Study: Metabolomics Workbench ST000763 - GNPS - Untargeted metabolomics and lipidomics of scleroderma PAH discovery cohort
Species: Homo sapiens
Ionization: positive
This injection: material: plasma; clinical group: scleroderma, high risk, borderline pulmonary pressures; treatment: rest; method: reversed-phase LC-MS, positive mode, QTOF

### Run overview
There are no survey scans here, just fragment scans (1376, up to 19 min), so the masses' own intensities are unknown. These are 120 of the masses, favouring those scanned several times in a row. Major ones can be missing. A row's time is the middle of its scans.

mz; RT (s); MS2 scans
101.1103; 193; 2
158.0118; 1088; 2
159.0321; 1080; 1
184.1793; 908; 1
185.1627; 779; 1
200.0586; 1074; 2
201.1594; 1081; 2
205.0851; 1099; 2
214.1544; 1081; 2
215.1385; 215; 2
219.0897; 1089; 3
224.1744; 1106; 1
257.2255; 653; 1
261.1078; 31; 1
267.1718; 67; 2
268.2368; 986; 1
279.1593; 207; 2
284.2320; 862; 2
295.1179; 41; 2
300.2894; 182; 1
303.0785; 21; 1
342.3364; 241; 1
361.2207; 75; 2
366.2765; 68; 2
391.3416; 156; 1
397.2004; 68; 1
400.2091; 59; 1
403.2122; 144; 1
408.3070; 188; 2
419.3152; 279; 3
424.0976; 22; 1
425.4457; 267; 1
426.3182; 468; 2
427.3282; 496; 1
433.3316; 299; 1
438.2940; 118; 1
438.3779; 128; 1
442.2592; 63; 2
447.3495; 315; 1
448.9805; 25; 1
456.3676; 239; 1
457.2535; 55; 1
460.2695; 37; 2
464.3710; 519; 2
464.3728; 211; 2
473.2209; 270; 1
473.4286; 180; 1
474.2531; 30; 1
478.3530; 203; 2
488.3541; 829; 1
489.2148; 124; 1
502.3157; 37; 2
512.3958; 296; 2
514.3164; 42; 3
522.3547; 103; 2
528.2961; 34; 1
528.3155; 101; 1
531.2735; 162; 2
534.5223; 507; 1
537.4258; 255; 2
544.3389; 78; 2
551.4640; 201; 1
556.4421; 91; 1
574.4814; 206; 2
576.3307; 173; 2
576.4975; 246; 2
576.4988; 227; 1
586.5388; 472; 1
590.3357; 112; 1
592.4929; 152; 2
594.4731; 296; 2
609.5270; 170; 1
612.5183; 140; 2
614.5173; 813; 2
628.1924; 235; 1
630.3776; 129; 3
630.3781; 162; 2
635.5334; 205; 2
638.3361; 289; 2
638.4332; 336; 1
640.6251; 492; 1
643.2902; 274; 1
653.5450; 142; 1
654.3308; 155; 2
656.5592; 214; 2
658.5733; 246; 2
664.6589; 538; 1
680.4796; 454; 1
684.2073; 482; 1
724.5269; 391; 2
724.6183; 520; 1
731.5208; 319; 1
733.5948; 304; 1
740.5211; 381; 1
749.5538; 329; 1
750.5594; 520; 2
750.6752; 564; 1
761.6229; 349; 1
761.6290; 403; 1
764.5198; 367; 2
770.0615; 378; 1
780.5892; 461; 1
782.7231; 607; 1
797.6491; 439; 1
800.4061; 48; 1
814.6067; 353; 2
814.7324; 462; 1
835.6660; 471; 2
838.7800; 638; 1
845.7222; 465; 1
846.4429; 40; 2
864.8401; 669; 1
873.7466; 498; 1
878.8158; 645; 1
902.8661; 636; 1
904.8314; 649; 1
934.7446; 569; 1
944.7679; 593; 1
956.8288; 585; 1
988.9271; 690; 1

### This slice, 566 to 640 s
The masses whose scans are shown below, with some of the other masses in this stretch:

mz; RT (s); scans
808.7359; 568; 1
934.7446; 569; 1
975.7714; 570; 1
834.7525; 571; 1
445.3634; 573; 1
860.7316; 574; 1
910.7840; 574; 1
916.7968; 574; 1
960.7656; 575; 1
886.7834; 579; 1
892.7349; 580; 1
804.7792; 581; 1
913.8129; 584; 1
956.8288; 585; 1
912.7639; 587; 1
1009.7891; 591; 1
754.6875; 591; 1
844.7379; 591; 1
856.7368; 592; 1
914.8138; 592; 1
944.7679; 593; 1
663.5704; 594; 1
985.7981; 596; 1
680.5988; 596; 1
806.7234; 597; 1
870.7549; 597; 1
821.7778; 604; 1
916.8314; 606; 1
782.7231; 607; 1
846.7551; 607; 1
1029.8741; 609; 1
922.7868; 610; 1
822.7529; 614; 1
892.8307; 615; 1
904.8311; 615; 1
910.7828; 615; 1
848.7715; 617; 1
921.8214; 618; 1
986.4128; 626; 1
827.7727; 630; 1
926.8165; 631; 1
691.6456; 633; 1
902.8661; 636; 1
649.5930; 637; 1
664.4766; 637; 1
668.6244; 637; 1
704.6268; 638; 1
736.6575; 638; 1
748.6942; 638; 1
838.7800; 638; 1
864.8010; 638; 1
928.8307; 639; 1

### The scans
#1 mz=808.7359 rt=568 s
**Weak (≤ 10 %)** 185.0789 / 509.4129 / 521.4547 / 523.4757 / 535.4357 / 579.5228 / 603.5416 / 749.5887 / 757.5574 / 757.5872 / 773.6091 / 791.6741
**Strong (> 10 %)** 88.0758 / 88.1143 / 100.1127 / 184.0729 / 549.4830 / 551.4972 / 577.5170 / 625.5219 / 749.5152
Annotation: Small ions: 100.1127 C6H14N+, 88.0758 C4H10NO+.

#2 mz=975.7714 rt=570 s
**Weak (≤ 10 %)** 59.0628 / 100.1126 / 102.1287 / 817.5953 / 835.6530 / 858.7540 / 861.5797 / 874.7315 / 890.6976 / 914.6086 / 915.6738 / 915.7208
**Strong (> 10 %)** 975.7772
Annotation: Best ion formula, uncertain: C61H103N2O7+. Another ion of the same compound would help confirm this. (p = 0.80).
Assigned peaks: 975.7772 C61H103N2O7+ (precursor) | 915.7208 C58H95N2O6+ (loss of C3H8O) | 890.6976 C60H92NO4+ | 874.7315 C57H96NO5+ | 835.6530 C52H87N2O6+ | 817.5953 C52H81O7+ | 102.1287 C6H16N+ | 100.1126 C6H14N+

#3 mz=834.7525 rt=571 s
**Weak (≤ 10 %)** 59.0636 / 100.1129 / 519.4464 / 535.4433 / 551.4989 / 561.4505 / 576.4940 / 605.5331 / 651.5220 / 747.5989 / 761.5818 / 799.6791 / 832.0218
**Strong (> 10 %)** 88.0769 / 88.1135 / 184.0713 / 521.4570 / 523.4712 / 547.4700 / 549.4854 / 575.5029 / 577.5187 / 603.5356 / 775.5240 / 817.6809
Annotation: Best ion formula, uncertain: C52H100NO6+. (p = 0.63).
Assigned peaks: 603.5356 C39H71O4+ | 577.5187 C37H69O4+ | 575.5029 C37H67O4+ | 549.4854 C35H65O4+ | 547.4700 C35H63O4+ | 523.4712 C33H63O4+ | 521.4570 C33H61O4+

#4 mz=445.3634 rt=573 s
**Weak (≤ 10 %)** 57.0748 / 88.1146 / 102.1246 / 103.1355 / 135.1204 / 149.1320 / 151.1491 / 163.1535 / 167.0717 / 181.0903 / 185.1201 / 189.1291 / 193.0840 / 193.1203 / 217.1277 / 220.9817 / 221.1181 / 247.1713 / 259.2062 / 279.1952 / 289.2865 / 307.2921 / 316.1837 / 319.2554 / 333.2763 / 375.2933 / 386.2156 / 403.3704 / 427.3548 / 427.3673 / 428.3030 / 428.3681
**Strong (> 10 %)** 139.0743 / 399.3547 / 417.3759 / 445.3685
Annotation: Losses from the precursor: H2O to 427.3548. Small ions: 151.1491 C11H19+, 149.1320 C11H17+.

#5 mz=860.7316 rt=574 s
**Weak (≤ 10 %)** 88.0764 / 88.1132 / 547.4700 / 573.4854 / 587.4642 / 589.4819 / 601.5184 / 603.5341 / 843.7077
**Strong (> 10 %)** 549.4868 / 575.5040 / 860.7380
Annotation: Best ion formula, uncertain: C53H98NO7+.
Assigned peaks: 860.7380 C53H98NO7+ (precursor) | 843.7077 C53H95O7+ (loss of NH3) | 603.5341 C39H71O4+ | 601.5184 C39H69O4+ | 575.5040 C37H67O4+ | 573.4854 C37H65O4+ | 549.4868 C35H65O4+ | 547.4700 C35H63O4+

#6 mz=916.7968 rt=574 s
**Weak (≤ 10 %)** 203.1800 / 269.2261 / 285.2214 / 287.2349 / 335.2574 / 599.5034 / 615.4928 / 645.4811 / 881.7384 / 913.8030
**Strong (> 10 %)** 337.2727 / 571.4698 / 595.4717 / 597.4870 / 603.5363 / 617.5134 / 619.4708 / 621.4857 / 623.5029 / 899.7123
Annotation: Composition C57H106NO7+; not identified further. This scan alone may not settle the call.

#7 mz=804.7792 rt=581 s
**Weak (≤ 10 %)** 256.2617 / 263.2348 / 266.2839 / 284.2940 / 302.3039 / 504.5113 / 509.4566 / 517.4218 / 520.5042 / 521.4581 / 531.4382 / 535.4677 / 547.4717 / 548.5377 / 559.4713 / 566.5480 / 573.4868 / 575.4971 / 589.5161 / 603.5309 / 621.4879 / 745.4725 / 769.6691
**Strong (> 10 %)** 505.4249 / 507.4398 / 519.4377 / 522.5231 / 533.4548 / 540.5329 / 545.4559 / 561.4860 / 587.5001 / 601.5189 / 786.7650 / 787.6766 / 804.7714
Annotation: Best ion formula, uncertain: C52H102NO4+. (p = 0.53).
Ranked candidates for C52H101NO4 [M+H]+: CCCCCCCCC=CCCCCCCCC(=O)OCC(NC(=O)CCCCCCCCCCCCCCC)C(O)CCCCCCCCCCCCCCC (in silico) (14%) | something else (86%)
Assigned peaks: 804.7714 C52H102NO4+ (precursor) | 786.7650 C52H100NO3+ (loss of H2O) | 566.5480 C36H72NO3+ | 548.5377 C36H70NO2+ | 540.5329 C34H70NO3+ | 522.5231 C34H68NO2+ | 521.4581 C33H61O4+ | 509.4566 C32H61O4+ | 507.4398 C32H59O4+ | 504.5113 C34H66NO+ | 284.2940 C18H38NO+

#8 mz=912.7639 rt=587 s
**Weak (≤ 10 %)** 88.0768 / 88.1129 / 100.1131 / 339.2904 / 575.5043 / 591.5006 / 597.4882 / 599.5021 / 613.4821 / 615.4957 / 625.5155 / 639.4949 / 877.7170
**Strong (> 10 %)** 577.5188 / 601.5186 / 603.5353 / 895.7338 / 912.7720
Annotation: Best ion formula, uncertain: C57H102NO7+.
Assigned peaks: 912.7720 C57H102NO7+ (precursor) | 895.7338 C57H99O7+ (loss of NH3) | 625.5155 C41H69O4+ | 613.4821 C39H65O5+ | 603.5353 C39H71O4+ | 601.5186 C39H69O4+ | 599.5021 C39H67O4+ | 597.4882 C39H65O4+ | 591.5006 C37H67O5+ | 577.5188 C37H69O4+ | 575.5043 C37H67O4+ | 339.2904 C21H39O3+

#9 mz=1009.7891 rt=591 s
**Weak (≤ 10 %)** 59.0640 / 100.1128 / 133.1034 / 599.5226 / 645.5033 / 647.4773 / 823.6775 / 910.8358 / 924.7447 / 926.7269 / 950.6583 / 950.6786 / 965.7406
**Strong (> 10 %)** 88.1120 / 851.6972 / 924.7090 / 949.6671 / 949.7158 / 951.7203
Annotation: Best ion formula, uncertain: C65H105N2O6+. Another ion of the same compound would help confirm this. (p = 0.66).
Assigned peaks: 951.7203 C61H95N2O6+ (loss of C4H10) | 949.7158 C62H95NO6+• | 926.7269 C60H96NO6+ (loss of C5H9N) | 924.7447 C61H98NO5+ (loss of C4H7NO) | 924.7090 C60H94NO6+ (loss of C5H11N) | 851.6972 C57H91N2O3+ | 823.6775 C53H91O6+ | 88.1120 C5H14N+

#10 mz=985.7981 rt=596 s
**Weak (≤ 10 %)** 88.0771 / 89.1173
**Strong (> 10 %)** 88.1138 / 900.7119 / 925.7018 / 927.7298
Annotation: Best ion formula, uncertain: C63H105N2O6+. Another ion of the same compound would help confirm this.

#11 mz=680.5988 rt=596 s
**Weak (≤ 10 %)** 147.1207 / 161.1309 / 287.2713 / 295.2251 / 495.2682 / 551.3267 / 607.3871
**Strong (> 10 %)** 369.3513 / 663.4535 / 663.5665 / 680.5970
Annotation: Ion C45H78NO3+, likely [M+NH4]+ of C45H74O3; structure open. This scan alone may not settle the call. (p = 0.92).
Ranked candidates for C45H74O3 [M+NH4]+: CCCCCc1oc(CCCCCCC(=O)OC2CCC3(C)C(=CCC4C3CCC3(C)C(C(C)CCCC(C)C)CCC43)C2)c(C)c1C (12%) | CCCc1oc(CCCCCCCCC(=O)OC2CCC3(C)C(=CCC4C3CCC3(C)C(C(C)CCCC(C)C)CCC43)C2)c(C)c1C (9%) | something else (79%)
Assigned peaks: 680.5970 C45H78NO3+ (precursor) | 369.3513 C27H45+ | 295.2251 C18H31O3+

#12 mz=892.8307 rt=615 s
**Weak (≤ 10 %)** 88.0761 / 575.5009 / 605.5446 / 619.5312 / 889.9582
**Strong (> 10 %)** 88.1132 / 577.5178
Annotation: Composition C56H110NO6+; not identified further.

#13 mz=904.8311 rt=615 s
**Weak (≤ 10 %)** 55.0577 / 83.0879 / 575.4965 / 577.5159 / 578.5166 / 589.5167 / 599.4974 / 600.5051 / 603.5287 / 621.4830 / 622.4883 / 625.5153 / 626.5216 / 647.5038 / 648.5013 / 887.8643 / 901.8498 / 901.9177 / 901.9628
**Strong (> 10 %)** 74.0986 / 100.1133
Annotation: Best ion formula, uncertain: C57H110NO6+. This scan alone may not settle the call.

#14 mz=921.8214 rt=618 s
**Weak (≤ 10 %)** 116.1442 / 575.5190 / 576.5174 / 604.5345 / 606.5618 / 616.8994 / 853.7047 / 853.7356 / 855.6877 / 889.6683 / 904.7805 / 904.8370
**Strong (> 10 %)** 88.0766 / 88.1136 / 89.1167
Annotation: Best ion formula, uncertain: C59H110NaO5+. Another ion of the same compound would help confirm this.

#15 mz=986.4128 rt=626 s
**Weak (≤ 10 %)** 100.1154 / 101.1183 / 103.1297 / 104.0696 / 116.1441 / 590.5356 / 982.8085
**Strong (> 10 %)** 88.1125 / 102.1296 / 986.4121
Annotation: Small ions: 116.1441 C7H18N+, 104.0696 C4H10NO2+, 88.1125 C5H14N+.

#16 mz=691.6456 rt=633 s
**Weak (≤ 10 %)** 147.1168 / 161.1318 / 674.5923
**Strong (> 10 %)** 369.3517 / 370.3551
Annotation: Tentative formulas, best first: C42H83N4O3+, score 0.08.

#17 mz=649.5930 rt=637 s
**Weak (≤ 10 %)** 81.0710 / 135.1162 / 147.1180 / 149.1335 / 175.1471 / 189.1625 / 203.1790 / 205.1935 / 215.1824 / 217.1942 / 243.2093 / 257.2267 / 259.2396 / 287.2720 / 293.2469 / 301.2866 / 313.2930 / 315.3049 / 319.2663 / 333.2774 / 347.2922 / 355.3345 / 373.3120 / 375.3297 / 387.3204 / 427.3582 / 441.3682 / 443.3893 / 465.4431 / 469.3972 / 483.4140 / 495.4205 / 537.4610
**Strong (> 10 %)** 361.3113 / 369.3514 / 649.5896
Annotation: Tentatively the lipid CE 18:2 (C45H76O2, [M+H]+). (p = 0.56).
Assigned peaks: 649.5896 C45H77O2+ (precursor) | 427.3582 C29H47O2+ | 373.3120 C25H41O2+ | 369.3514 C27H45+ | 361.3113 C24H41O2+ | 347.2922 C23H39O2+ | 333.2774 C22H37O2+ | 287.2720 C21H35+ | 243.2093 C18H27+

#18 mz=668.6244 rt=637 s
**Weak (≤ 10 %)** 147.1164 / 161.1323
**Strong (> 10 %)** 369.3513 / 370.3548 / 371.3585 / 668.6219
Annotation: Best ion formula, uncertain: C45H80NO2+. What was isolated is the M+2 isotope of that ion.

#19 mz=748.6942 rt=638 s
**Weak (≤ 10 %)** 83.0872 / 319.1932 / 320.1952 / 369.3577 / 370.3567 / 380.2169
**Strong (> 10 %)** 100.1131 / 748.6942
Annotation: Best ion formula, uncertain: C51H90NO2+. (p = 0.43)

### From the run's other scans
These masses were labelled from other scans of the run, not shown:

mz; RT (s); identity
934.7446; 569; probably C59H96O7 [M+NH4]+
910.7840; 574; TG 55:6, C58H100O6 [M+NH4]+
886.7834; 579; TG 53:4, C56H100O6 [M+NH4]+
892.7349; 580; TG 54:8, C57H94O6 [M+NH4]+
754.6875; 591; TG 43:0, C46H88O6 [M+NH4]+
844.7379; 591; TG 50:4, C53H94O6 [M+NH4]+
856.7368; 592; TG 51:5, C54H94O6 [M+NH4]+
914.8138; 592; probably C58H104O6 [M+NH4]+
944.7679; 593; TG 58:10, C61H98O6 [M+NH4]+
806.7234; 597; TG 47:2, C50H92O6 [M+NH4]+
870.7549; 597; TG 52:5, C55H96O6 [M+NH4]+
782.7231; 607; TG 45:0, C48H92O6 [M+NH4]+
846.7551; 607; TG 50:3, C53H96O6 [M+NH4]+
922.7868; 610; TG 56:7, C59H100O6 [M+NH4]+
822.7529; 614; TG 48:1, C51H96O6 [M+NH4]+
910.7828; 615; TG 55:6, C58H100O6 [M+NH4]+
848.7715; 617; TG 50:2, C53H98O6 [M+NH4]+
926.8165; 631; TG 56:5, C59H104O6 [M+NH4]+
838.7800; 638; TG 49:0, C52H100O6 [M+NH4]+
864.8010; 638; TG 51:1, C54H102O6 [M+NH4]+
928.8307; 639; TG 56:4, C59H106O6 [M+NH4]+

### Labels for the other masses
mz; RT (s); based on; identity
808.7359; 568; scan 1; unlabelled
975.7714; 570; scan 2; tentatively C61H103N2O7+
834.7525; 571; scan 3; tentatively C52H100NO6+
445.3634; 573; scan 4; unlabelled
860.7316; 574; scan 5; tentatively C53H98NO7+
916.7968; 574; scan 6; probably C57H106NO7+
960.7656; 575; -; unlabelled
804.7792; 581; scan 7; tentatively C52H102NO4+
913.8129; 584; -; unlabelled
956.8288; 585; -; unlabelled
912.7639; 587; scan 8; tentatively C57H102NO7+
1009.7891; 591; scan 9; tentatively C65H105N2O6+
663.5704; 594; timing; probably [M+H]+ of the molecule that gives 680.5988 (C45H74O3)
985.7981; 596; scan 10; tentatively C63H105N2O6+
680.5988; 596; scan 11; probably C45H74O3 [M+NH4]+
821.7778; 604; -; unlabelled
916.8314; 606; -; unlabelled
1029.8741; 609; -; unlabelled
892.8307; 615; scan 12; probably C56H110NO6+
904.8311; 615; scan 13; tentatively C57H110NO6+
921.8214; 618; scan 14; tentatively C59H110NaO5+
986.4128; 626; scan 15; unlabelled
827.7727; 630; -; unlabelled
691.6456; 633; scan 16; unlabelled
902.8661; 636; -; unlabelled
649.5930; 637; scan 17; tentatively CE 18:2, C45H76O2 [M+H]+
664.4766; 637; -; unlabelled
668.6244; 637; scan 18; perhaps an isotope peak of C45H80NO2+
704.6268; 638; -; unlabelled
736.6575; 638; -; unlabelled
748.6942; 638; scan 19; tentatively C51H90NO2+

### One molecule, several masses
- At 596 s, 2 masses probably come from one molecule, C45H74O3: 680.5988 [M+NH4]+ and 663.5704 [M+H]+.